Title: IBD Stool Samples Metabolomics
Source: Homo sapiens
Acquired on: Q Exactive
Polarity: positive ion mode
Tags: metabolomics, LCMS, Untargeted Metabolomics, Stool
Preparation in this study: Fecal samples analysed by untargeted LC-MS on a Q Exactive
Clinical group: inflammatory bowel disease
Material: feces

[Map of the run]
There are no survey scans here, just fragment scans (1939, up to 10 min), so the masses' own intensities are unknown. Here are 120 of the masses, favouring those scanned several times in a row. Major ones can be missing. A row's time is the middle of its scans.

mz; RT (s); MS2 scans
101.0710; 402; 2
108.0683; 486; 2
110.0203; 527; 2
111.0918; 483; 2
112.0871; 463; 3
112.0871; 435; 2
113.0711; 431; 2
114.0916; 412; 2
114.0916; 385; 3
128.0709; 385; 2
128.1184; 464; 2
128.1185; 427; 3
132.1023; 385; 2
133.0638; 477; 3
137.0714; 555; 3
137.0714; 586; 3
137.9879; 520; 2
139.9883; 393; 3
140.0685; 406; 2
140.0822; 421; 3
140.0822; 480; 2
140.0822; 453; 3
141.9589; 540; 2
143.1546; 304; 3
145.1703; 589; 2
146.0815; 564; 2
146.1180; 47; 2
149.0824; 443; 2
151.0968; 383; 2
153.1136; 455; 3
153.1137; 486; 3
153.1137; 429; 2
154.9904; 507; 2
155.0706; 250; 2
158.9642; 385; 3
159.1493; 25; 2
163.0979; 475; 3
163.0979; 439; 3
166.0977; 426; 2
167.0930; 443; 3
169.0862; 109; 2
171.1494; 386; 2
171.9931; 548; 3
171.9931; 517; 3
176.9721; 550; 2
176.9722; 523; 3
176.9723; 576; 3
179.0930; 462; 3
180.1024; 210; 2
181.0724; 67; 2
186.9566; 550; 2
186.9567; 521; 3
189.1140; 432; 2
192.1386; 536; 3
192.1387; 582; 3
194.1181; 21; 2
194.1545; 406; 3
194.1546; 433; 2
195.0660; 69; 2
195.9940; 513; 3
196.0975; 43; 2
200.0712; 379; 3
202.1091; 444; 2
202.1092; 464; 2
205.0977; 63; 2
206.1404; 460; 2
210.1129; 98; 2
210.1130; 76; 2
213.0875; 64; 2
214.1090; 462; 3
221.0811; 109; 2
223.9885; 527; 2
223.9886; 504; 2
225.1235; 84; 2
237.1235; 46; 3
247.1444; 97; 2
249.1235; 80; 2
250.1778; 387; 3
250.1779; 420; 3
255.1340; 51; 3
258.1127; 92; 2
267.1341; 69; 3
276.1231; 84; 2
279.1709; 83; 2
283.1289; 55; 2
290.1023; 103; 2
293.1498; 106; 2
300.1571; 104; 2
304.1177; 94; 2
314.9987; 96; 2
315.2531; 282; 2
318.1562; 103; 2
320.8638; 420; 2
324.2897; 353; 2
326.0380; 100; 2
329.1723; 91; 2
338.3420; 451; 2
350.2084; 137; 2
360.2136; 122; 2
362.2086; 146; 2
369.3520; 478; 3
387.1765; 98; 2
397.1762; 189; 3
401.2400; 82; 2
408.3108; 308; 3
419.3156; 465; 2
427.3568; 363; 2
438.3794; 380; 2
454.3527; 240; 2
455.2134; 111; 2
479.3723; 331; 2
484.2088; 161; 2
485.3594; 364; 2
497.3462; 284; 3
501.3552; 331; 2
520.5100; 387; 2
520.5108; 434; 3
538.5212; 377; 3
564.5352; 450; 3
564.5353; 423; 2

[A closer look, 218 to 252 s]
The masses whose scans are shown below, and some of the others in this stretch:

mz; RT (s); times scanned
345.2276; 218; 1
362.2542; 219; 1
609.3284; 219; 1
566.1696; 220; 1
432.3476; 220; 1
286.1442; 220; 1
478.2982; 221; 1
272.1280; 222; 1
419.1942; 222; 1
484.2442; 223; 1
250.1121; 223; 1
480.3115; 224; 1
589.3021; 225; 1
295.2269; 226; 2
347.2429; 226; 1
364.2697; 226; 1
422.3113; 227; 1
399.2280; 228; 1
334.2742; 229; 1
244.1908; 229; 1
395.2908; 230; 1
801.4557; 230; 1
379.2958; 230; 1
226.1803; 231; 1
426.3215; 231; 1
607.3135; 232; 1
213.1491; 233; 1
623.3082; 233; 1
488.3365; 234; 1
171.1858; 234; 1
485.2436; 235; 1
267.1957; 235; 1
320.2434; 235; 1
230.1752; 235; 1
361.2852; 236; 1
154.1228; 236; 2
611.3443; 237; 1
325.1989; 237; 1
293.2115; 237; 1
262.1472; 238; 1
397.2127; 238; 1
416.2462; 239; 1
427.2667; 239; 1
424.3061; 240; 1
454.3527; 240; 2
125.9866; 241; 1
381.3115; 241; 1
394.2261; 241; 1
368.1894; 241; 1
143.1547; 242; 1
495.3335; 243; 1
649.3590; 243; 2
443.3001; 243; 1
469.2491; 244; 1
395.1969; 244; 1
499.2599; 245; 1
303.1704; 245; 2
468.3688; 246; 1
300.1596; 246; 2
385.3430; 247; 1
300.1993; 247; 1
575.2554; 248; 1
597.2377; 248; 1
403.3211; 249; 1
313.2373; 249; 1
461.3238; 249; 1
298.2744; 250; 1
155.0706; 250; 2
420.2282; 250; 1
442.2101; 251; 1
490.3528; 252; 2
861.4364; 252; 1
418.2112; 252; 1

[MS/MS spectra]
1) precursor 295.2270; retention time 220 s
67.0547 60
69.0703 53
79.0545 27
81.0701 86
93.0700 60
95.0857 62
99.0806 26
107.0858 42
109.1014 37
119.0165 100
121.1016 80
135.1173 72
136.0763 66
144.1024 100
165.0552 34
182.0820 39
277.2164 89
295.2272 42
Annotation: Ion formula C18H31O3+; adduct and structure open. Confidence 1.00.
Peak formulas, by exact mass: m/z 295.2272 C18H31O3+ precursor; m/z 277.2164 C18H29O2+ (loss of H2O); m/z 135.1173 C10H15+; m/z 121.1016 C9H13+; m/z 109.1014 C8H13+; m/z 107.0858 C8H11+; m/z 99.0806 C6H11O+; m/z 95.0857 C7H11+; m/z 93.0700 C7H9+; m/z 81.0701 C6H9+; m/z 79.0545 C6H7+; m/z 69.0703 C5H9+; m/z 67.0547 C5H7+

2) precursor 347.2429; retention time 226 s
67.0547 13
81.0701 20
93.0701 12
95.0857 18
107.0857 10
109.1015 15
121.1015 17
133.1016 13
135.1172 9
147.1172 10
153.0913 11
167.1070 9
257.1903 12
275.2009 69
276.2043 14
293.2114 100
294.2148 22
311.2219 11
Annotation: Likely formula C18H34O6 ([M+H]+, ion C18H35O6+). Confidence 1.00. Likely class: Fatty Acyls.
Peak formulas, by exact mass: m/z 311.2219 C18H31O4+ (loss of 2 H2O); m/z 293.2114 C18H29O3+ (loss of 3 H2O); m/z 275.2009 C18H27O2+; m/z 257.1903 C18H25O+; m/z 167.1070 C10H15O2+; m/z 153.0913 C9H13O2+; m/z 147.1172 C11H15+; m/z 135.1172 C10H15+; m/z 133.1016 C10H13+; m/z 121.1015 C9H13+; m/z 109.1015 C8H13+; m/z 107.0857 C8H11+; m/z 95.0857 C7H11+; m/z 93.0701 C7H9+; m/z 81.0701 C6H9+; m/z 67.0547 C5H7+

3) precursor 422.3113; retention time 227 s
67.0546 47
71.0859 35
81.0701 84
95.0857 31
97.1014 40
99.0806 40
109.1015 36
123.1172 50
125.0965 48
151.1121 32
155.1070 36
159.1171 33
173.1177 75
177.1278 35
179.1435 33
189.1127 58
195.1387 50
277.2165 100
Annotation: Probably MG 18:1;O3, C21H40O7, as [M+NH4]+. Confidence 0.84.
Peak formulas, by exact mass: m/z 277.2165 C18H29O2+; m/z 195.1387 C12H19O2+; m/z 189.1127 C9H17O4+; m/z 179.1435 C12H19O+; m/z 177.1278 C12H17O+; m/z 173.1177 C9H17O3+; m/z 159.1171 C12H15+; m/z 155.1070 C9H15O2+; m/z 151.1121 C10H15O+; m/z 125.0965 C8H13O+; m/z 123.1172 C9H15+; m/z 109.1015 C8H13+; m/z 99.0806 C6H11O+; m/z 97.1014 C7H13+; m/z 95.0857 C7H11+; m/z 81.0701 C6H9+; m/z 71.0859 C5H11+; m/z 67.0546 C5H7+

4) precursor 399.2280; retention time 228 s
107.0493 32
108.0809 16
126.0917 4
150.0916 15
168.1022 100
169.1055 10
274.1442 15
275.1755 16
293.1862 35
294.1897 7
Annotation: Likely formula C23H30N2O4 ([M+H]+, ion C23H31N2O4+). Confidence 0.85.
Peak formulas, by exact mass: m/z 293.1862 C16H25N2O3+; m/z 275.1755 C16H23N2O2+; m/z 274.1442 C16H20NO3+; m/z 168.1022 C9H14NO2+; m/z 150.0916 C9H12NO+; m/z 126.0917 C7H12NO+; m/z 108.0809 C7H10N+; m/z 107.0493 C7H7O+

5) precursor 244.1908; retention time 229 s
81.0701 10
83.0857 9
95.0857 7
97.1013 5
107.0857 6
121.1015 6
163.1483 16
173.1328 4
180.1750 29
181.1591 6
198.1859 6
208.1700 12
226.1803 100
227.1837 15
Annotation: Likely formula C13H25NO3 ([M+H]+, ion C13H26NO3+). Confidence 0.98.
Peak formulas, by exact mass: m/z 226.1803 C13H24NO2+ (loss of H2O); m/z 208.1700 C13H22NO+ (loss of 2 H2O); m/z 198.1859 C12H24NO+ (loss of CH2O2); m/z 181.1591 C12H21O+ (loss of CH5NO2); m/z 180.1750 C12H22N+ (loss of CH2O2 + H2O); m/z 173.1328 C13H17+; m/z 163.1483 C12H19+; m/z 121.1015 C9H13+; m/z 107.0857 C8H11+; m/z 97.1013 C7H13+; m/z 95.0857 C7H11+; m/z 83.0857 C6H11+; m/z 81.0701 C6H9+
Candidates for C13H25NO3 [M+H]+, with the chance of each: 0.21 13-amino-13-oxotridecanoic acid, NC(=O)CCCCCCCCCCCC(=O)O (in silico); 0.79 not listed

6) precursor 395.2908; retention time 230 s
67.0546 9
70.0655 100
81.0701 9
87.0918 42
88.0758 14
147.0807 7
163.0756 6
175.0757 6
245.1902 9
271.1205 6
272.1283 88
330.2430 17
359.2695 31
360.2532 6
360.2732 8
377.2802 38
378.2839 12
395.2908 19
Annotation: Likely formula C22H38N2O4 ([M+H]+, ion C22H39N2O4+). Confidence 0.82.
Peak formulas, by exact mass: m/z 395.2908 C22H39N2O4+ precursor; m/z 377.2802 C22H37N2O3+ (loss of H2O); m/z 360.2532 C22H34NO3+ (loss of H2O + NH3); m/z 359.2695 C22H35N2O2+ (loss of 2 H2O); m/z 330.2430 C21H32NO2+; m/z 245.1902 C17H25O+; m/z 175.0757 C11H11O2+; m/z 163.0756 C10H11O2+; m/z 147.0807 C10H11O+; m/z 88.0758 C4H10NO+; m/z 87.0918 C4H11N2+; m/z 81.0701 C6H9+; m/z 70.0655 C4H8N+; m/z 67.0546 C5H7+

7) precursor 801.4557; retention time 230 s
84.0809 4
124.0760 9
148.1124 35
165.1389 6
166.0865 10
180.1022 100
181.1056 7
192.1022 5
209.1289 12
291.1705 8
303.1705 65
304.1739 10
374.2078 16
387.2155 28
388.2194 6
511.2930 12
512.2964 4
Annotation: Low-mass fragments fit 165.1389 C10H17N2+, 148.1124 C10H14N+, 124.0760 C7H10NO+. Formula: undetermined. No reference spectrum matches.

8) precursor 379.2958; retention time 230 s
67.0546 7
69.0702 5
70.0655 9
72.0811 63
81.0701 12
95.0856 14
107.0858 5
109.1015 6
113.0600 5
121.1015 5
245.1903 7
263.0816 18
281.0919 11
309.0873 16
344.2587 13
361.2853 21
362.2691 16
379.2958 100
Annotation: Likely formula C22H38N2O3 ([M+H]+, ion C22H39N2O3+). Confidence 0.79.
Peak formulas, by exact mass: m/z 379.2958 C22H39N2O3+ precursor; m/z 362.2691 C22H36NO3+ (loss of NH3); m/z 361.2853 C22H37N2O2+ (loss of H2O); m/z 344.2587 C22H34NO2+ (loss of H2O + NH3); m/z 245.1903 C17H25O+; m/z 121.1015 C9H13+; m/z 113.0600 C6H9O2+; m/z 109.1015 C8H13+; m/z 107.0858 C8H11+; m/z 95.0856 C7H11+; m/z 81.0701 C6H9+; m/z 72.0811 C4H10N+; m/z 70.0655 C4H8N+; m/z 69.0702 C5H9+; m/z 67.0546 C5H7+

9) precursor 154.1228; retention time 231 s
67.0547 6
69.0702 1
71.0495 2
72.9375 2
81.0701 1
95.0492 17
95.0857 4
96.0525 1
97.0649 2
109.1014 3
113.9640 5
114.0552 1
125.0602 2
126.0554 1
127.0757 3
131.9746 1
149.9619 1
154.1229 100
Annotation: Tentative composition C9H16NO+. Confidence 0.80.
Peak formulas, by exact mass: m/z 154.1229 C9H16NO+ precursor; m/z 109.1014 C8H13+ (loss of CH3NO); m/z 97.0649 C6H9O+ (loss of C3H7N); m/z 95.0857 C7H11+ (loss of C2H5NO); m/z 95.0492 C6H7O+ (loss of C3H9N); m/z 81.0701 C6H9+ (loss of C3H7NO); m/z 71.0495 C4H7O+ (loss of C5H9N); m/z 69.0702 C5H9+ (loss of C4H7NO); m/z 67.0547 C5H7+ (loss of C4H9NO)

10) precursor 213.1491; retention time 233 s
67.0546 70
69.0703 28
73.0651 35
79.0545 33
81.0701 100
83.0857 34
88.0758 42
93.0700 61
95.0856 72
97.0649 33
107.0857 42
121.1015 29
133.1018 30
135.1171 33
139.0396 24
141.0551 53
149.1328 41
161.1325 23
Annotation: Mass differences fit CH2O2 + H2O to 149.1328. Low-mass fragments fit 161.1325 C12H17+, 149.1328 C11H17+, 141.0551 C7H9O3+, 135.1171 C10H15+, 121.1015 C9H13+, 107.0857 C8H11+, 97.0649 C6H9O+, 95.0856 C7H11+, 93.0700 C7H9+, 83.0857 C6H11+, 81.0701 C6H9+, 79.0545 C6H7+, 73.0651 C4H9O+, 69.0703 C5H9+, 67.0546 C5H7+. Formula: undetermined. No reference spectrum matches.

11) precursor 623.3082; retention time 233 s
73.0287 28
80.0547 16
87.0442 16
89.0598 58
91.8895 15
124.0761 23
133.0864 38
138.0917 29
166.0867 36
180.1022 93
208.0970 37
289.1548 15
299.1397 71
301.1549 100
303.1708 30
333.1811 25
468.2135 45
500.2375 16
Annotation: Tentative composition C33H43N4O8+. Confidence 0.56.
Peak formulas, by exact mass: m/z 468.2135 C25H30N3O6+; m/z 333.1811 C18H25N2O4+; m/z 303.1708 C17H23N2O3+; m/z 301.1549 C17H21N2O3+; m/z 299.1397 C17H19N2O3+; m/z 289.1548 C16H21N2O3+; m/z 208.0970 C11H14NO3+; m/z 180.1022 C10H14NO2+; m/z 166.0867 C9H12NO2+; m/z 138.0917 C8H12NO+; m/z 124.0761 C7H10NO+; m/z 87.0442 C4H7O2+; m/z 73.0287 C3H5O2+

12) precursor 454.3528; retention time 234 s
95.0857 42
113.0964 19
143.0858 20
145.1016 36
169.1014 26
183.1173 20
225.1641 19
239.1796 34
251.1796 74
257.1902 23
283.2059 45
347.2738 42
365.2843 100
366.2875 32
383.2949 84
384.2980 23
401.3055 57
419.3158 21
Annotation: Likely formula C26H44O5 ([M+NH4]+, ion C26H48NO5+). Confidence 0.90. Likely class: Steroids and steroid derivatives.
Peak formulas, by exact mass: m/z 419.3158 C26H43O4+ (loss of H2O + NH3); m/z 401.3055 C26H41O3+ (loss of 2 H2O + NH3); m/z 383.2949 C26H39O2+; m/z 365.2843 C26H37O+; m/z 239.1796 C18H23+; m/z 225.1641 C17H21+; m/z 183.1173 C14H15+; m/z 169.1014 C13H13+; m/z 145.1016 C11H13+; m/z 143.0858 C11H11+; m/z 113.0964 C7H13O+; m/z 95.0857 C7H11+

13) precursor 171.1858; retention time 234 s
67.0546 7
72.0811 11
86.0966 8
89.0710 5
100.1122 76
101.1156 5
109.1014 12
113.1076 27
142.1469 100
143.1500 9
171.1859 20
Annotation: Likely formula C10H22N2 ([M+H]+, ion C10H23N2+). Confidence 0.87.
Peak formulas, by exact mass: m/z 171.1859 C10H23N2+ precursor; m/z 113.1076 C6H13N2+ (loss of C4H10); m/z 100.1122 C6H14N+ (loss of C4H9N); m/z 86.0966 C5H12N+ (loss of C5H11N); m/z 72.0811 C4H10N+ (loss of C6H13N); m/z 67.0546 C5H7+
Candidates for C10H22N2 [M+H]+, with the chance of each: 0.17 N,N,N',N'-tetraethylethene-1,2-diamine, CCN(C=CN(CC)CC)CC; 0.83 not listed

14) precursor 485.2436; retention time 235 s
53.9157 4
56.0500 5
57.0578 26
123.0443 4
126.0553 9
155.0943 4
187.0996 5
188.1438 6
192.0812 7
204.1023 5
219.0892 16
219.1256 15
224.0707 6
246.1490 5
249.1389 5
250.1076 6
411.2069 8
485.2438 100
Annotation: Low-mass fragments fit 126.0553 C6H8NO2+, 123.0443 C7H7O2+, 56.0500 C3H6N+. Candidate ion formulas, none certain: C30H33N2O4+, score 0.46. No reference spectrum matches.

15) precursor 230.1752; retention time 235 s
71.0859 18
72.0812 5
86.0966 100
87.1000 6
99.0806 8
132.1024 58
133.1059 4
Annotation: Likely formula C12H23NO3 ([M+H]+, ion C12H24NO3+). Confidence 0.97. Likely class: Carboxylic acids and derivatives.
Peak formulas, by exact mass: m/z 132.1024 C6H14NO2+ (loss of C6H10O); m/z 99.0806 C6H11O+; m/z 86.0966 C5H12N+; m/z 72.0812 C4H10N+; m/z 71.0859 C5H11+

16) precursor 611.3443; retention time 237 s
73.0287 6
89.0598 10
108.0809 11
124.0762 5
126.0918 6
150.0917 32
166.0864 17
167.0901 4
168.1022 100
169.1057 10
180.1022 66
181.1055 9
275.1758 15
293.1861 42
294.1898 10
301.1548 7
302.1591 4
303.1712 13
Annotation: Tentative composition C33H47N4O7+. Confidence 0.85. Likely class: Tetrapyrroles and derivatives.
Peak formulas, by exact mass: m/z 303.1712 C17H23N2O3+; m/z 301.1548 C17H21N2O3+; m/z 293.1861 C16H25N2O3+; m/z 275.1758 C16H23N2O2+; m/z 180.1022 C10H14NO2+; m/z 168.1022 C9H14NO2+; m/z 166.0864 C9H12NO2+; m/z 150.0917 C9H12NO+; m/z 126.0918 C7H12NO+; m/z 124.0762 C7H10NO+; m/z 108.0809 C7H10N+; m/z 73.0287 C3H5O2+

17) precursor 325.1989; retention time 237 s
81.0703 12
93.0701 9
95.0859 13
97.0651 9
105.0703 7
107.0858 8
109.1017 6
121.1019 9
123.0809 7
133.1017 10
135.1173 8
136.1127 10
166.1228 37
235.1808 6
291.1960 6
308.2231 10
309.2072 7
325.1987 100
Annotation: Low-mass fragments fit 166.1228 C10H16NO+, 136.1127 C9H14N+, 135.1173 C10H15+, 133.1017 C10H13+, 123.0809 C8H11O+, 121.1019 C9H13+, 109.1017 C8H13+, 107.0858 C8H11+, 105.0703 C8H9+, 97.0651 C6H9O+, 95.0859 C7H11+, 93.0701 C7H9+, 81.0703 C6H9+. Formula: undetermined. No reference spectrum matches.

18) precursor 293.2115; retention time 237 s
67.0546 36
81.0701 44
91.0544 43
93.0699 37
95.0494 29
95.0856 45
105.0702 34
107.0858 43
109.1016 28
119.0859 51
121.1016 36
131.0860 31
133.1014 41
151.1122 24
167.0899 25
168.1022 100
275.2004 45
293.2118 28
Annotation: Ion formula C18H29O3+; adduct and structure open. Confidence 1.00.
Peak formulas, by exact mass: m/z 293.2118 C18H29O3+ precursor; m/z 275.2004 C18H27O2+ (loss of H2O); m/z 151.1122 C10H15O+; m/z 133.1014 C10H13+; m/z 131.0860 C10H11+; m/z 121.1016 C9H13+; m/z 119.0859 C9H11+; m/z 109.1016 C8H13+; m/z 107.0858 C8H11+; m/z 105.0702 C8H9+; m/z 95.0856 C7H11+; m/z 95.0494 C6H7O+; m/z 93.0699 C7H9+; m/z 91.0544 C7H7+; m/z 81.0701 C6H9+; m/z 67.0546 C5H7+

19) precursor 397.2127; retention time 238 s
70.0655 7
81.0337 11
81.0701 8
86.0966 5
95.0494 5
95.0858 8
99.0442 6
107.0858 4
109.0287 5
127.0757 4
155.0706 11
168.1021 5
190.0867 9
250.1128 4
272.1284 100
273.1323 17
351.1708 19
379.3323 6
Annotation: Mass differences fit C2H6O to 351.1708. Candidate ion formulas, none certain: C23H29N2O4+, score 0.56. If right, neutral C23H28N2O4, [M+H]+. Assuming C23H29N2O4+: assigned ions: 351.1708 C21H23N2O3+, 272.1284 C16H18NO3+, 190.0867 C11H12NO2+, 168.1021 C9H14NO2+, 155.0706 C8H11O3+, 127.0757 C7H11O2+, 109.0287 C6H5O2+, 107.0858 C8H11+, 99.0442 C5H7O2+, 95.0858 C7H11+, 95.0494 C6H7O+, 86.0966 C5H12N+, 81.0701 C6H9+, 81.0337 C5H5O+, 70.0655 C4H8N+. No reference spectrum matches.

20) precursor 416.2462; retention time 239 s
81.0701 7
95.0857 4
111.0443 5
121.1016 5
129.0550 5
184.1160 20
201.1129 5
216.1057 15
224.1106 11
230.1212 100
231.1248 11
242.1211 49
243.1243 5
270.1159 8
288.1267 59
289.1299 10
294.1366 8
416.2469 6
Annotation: Candidate ion formulas, none certain: C21H38NO5S+, score 0.73. If right, neutral C21H37NO5S, [M+H]+. Assuming C21H38NO5S+: peaks explained: 294.1366 C12H24NO5S+, 288.1267 C13H22NO4S+, 270.1159 C13H20NO3S+, 242.1211 C12H20NO2S+, 230.1212 C11H20NO2S+, 224.1106 C12H18NOS+, 216.1057 C10H18NO2S+, 201.1129 C10H17O4+, 184.1160 C10H18NS+, 129.0550 C6H9O3+, 121.1016 C9H13+, 111.0443 C6H7O2+, 95.0857 C7H11+, 81.0701 C6H9+. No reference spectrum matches.

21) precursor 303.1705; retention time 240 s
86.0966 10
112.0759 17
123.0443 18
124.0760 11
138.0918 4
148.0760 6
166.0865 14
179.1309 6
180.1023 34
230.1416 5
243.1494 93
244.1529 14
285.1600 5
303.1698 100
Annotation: Ion formula C17H23N2O3+; adduct and structure open. A better scan would help confirm this. Confidence 0.94.
Peak formulas, by exact mass: m/z 303.1698 C17H23N2O3+ precursor; m/z 285.1600 C17H21N2O2+ (loss of H2O); m/z 243.1494 C15H19N2O+ (loss of C2H4O2); m/z 180.1023 C10H14NO2+; m/z 166.0865 C9H12NO2+; m/z 148.0760 C9H10NO+; m/z 138.0918 C8H12NO+; m/z 124.0760 C7H10NO+; m/z 123.0443 C7H7O2+; m/z 112.0759 C6H10NO+; m/z 86.0966 C5H12N+

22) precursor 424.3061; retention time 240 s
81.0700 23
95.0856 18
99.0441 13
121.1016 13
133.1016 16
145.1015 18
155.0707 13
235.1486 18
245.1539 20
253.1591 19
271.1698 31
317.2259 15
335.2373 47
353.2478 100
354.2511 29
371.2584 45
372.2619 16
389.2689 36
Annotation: [M+NH4]+ of C24H38O5; best candidate, uncertain: 7-Ketodeoxycholic acid, CC(CCC(=O)O)C1CCC2C3C(=O)CC4CC(O)CCC4(C)C3CC(O)C12C. Confidence 0.64.
Peak formulas, by exact mass: m/z 389.2689 C24H37O4+ (loss of H2O + NH3); m/z 371.2584 C24H35O3+ (loss of 2 H2O + NH3); m/z 353.2478 C24H33O2+; m/z 335.2373 C24H31O+; m/z 155.0707 C8H11O3+; m/z 145.1015 C11H13+; m/z 133.1016 C10H13+; m/z 121.1016 C9H13+; m/z 99.0441 C5H7O2+; m/z 95.0856 C7H11+; m/z 81.0700 C6H9+
Candidates for C24H38O5 [M+NH4]+, with the chance of each: 0.64 7-Ketodeoxycholic acid, CC(CCC(=O)O)C1CCC2C3C(=O)CC4CC(O)CCC4(C)C3CC(O)C12C; 0.36 not listed

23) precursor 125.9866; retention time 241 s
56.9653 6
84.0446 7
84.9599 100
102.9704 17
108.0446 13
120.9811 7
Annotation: Reads as calcium adduct ion (CaC3H4NO2+). Confidence 0.65.

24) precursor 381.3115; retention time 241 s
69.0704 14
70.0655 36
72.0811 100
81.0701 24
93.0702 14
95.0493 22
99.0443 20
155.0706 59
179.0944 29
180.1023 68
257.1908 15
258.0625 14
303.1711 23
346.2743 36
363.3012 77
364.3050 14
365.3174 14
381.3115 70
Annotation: Ion formula C22H41N2O3+; adduct and structure open. Confidence 0.99.
Peak formulas, by exact mass: m/z 381.3115 C22H41N2O3+ precursor; m/z 363.3012 C22H39N2O2+ (loss of H2O); m/z 346.2743 C22H36NO2+ (loss of H2O + NH3); m/z 180.1023 C10H14NO2+; m/z 179.0944 C10H13NO2+•; m/z 155.0706 C8H11O3+; m/z 99.0443 C5H7O2+; m/z 95.0493 C6H7O+; m/z 93.0702 C7H9+; m/z 81.0701 C6H9+; m/z 72.0811 C4H10N+; m/z 70.0655 C4H8N+; m/z 69.0704 C5H9+

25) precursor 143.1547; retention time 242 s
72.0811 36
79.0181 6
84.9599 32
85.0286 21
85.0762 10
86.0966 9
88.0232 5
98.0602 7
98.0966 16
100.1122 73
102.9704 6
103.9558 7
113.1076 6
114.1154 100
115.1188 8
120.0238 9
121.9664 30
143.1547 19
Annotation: Likely formula C8H18N2 ([M+H]+, ion C8H19N2+). Confidence 0.82.
Peak formulas, by exact mass: m/z 143.1547 C8H19N2+ precursor; m/z 113.1076 C6H13N2+ (loss of C2H6); m/z 100.1122 C6H14N+ (loss of C2H5N); m/z 98.0966 C6H12N+ (loss of C2H7N); m/z 86.0966 C5H12N+ (loss of C3H7N); m/z 85.0762 C4H9N2+ (loss of C4H10); m/z 72.0811 C4H10N+ (loss of C4H9N)

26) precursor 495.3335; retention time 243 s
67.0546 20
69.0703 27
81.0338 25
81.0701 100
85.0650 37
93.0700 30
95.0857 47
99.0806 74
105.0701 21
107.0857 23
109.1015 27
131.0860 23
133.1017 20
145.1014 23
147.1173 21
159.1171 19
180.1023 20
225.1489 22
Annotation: Low-mass fragments fit 159.1171 C12H15+, 147.1173 C11H15+, 145.1014 C11H13+, 133.1017 C10H13+, 131.0860 C10H11+, 109.1015 C8H13+, 107.0857 C8H11+, 105.0701 C8H9+, 99.0806 C6H11O+, 95.0857 C7H11+, 93.0700 C7H9+, 85.0650 C5H9O+, 81.0701 C6H9+, 81.0338 C5H5O+, 69.0703 C5H9+, 67.0546 C5H7+. Formula: undetermined. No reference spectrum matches.

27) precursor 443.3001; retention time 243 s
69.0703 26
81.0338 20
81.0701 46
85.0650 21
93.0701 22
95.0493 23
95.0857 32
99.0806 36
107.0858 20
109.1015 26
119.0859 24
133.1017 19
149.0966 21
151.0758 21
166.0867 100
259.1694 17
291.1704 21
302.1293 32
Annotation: Low-mass fragments fit 149.0966 C10H13O+, 133.1017 C10H13+, 119.0859 C9H11+, 109.1015 C8H13+, 107.0858 C8H11+, 99.0806 C6H11O+, 95.0857 C7H11+, 95.0493 C6H7O+, 93.0701 C7H9+, 85.0650 C5H9O+, 81.0701 C6H9+, 81.0338 C5H5O+, 69.0703 C5H9+. Formula: undetermined. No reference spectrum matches.

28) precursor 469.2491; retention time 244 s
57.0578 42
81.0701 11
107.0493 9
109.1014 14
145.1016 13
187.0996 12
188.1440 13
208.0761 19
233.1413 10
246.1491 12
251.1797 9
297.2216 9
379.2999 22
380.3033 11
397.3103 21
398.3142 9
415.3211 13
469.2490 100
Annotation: Low-mass fragments fit 145.1016 C11H13+, 109.1014 C8H13+, 107.0493 C7H7O+, 81.0701 C6H9+. Formula: undetermined. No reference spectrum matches.

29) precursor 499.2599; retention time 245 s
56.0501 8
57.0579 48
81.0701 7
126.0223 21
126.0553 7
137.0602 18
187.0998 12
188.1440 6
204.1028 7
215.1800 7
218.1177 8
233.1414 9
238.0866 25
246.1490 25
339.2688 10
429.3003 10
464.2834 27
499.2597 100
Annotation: Low-mass fragments fit 126.0553 C6H8NO2+, 81.0701 C6H9+, 56.0501 C3H6N+. Formula: undetermined. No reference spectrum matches.

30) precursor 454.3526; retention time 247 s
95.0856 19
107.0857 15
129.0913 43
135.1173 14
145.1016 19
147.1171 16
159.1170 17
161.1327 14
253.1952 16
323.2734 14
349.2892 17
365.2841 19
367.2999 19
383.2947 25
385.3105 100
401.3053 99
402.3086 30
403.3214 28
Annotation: Tentative composition C26H48NO5+. Confidence 0.54.
Peak formulas, by exact mass: m/z 401.3053 C26H41O3+ (loss of 2 H2O + NH3); m/z 383.2947 C26H39O2+; m/z 365.2841 C26H37O+; m/z 323.2734 C24H35+; m/z 161.1327 C12H17+; m/z 159.1170 C12H15+; m/z 147.1171 C11H15+; m/z 145.1016 C11H13+; m/z 135.1173 C10H15+; m/z 129.0913 C7H13O2+; m/z 107.0857 C8H11+; m/z 95.0856 C7H11+

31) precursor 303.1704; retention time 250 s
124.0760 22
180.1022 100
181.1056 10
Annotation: Tentative composition C17H23N2O3+. Confidence 0.53.
Peak formulas, by exact mass: m/z 180.1022 C10H14NO2+; m/z 124.0760 C7H10NO+

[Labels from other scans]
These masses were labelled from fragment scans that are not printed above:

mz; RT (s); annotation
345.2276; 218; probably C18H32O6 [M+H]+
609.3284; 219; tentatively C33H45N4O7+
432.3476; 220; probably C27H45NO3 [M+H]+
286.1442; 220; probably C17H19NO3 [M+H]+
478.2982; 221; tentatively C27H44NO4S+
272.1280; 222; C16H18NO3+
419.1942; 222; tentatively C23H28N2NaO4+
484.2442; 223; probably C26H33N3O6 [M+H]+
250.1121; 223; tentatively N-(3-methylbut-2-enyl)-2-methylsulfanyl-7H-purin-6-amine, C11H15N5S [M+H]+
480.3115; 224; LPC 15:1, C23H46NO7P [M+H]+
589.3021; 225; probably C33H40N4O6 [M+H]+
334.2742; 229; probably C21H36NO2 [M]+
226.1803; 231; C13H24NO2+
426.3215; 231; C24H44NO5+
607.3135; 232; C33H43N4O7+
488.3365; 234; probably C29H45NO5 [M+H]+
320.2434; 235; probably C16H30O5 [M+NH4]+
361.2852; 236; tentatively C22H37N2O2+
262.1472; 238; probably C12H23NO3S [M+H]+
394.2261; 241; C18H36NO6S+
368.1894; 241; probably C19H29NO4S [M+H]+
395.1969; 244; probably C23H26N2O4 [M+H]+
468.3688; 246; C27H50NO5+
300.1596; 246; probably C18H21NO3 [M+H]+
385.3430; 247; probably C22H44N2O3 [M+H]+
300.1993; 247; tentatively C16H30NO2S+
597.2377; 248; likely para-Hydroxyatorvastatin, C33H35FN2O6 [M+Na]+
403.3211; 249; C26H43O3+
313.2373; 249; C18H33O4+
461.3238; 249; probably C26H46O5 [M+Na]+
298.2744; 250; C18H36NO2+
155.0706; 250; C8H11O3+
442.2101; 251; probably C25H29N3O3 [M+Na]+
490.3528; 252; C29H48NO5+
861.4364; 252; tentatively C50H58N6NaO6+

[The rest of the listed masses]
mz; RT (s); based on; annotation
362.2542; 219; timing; probably [M+NH4]+ of the molecule that gives 345.2276 (C18H32O6)
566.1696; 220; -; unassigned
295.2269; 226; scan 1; C18H31O3+
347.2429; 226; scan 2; probably C18H34O6 [M+H]+
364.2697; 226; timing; probably [M+NH4]+ of the molecule that gives 347.2429 (C18H34O6)
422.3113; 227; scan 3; likely MG 18:1;O3, C21H40O7 [M+NH4]+
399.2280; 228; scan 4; probably C23H30N2O4 [M+H]+
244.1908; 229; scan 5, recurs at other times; probably C13H25NO3 [M+H]+ (perhaps background, or a peak's tail)
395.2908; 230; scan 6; probably C22H38N2O4 [M+H]+
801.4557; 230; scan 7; unassigned
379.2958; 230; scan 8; probably C22H38N2O3 [M+H]+
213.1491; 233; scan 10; unassigned
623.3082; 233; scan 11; tentatively C33H43N4O8+
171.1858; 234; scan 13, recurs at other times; probably C10H22N2 [M+H]+ (perhaps background, or a peak's tail)
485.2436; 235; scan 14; unassigned
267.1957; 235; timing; probably [M+H-2H2O]+ of the molecule that gives 320.2434 (C16H30O5)
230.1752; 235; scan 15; probably C12H23NO3 [M+H]+
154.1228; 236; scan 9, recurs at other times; tentatively C9H16NO+ (perhaps background, or a peak's tail)
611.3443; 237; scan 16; tentatively C33H47N4O7+
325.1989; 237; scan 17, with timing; probably [M+Na]+ of the molecule that gives 320.2434 (C16H30O5)
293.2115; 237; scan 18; C18H29O3+
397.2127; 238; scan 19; unassigned
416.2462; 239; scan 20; unassigned
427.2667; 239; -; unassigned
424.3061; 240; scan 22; tentatively 7-Ketodeoxycholic acid, C24H38O5 [M+NH4]+
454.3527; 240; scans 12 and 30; probably C26H44O5 [M+NH4]+
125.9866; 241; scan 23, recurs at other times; probably a calcium adduct ion (perhaps background, or a peak's tail)
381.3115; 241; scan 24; C22H41N2O3+
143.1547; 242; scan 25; probably C8H18N2 [M+H]+
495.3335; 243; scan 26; unassigned
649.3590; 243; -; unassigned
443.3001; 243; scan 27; unassigned
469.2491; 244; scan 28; unassigned
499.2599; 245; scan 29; unassigned
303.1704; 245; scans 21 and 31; probably C17H23N2O3+
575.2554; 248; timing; probably [M+H]+ of the molecule that gives 597.2377 (likely para-Hydroxyatorvastatin)
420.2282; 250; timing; probably [M+H]+ of the molecule that gives 442.2101 (C25H29N3O3)
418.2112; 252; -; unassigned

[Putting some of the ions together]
- At 218 s, 2 masses probably come from one molecule, C18H32O6: 345.2276 [M+H]+ and 362.2542 [M+NH4]+.
- At 226 s, 2 masses probably come from one molecule, C18H34O6: 347.2429 [M+H]+ and 364.2697 [M+NH4]+.
- At 235 s, 3 masses probably come from one molecule, C16H30O5: 320.2434 [M+NH4]+, 325.1989 [M+Na]+ and 267.1957 [M+H-2H2O]+.
- At 248 s, 2 masses probably come from one molecule, likely para-Hydroxyatorvastatin (C33H35FN2O6): 597.2377 [M+Na]+ and 575.2554 [M+H]+.
- At 251 s, 2 masses probably come from one molecule, C25H29N3O3: 442.2101 [M+Na]+ and 420.2282 [M+H]+.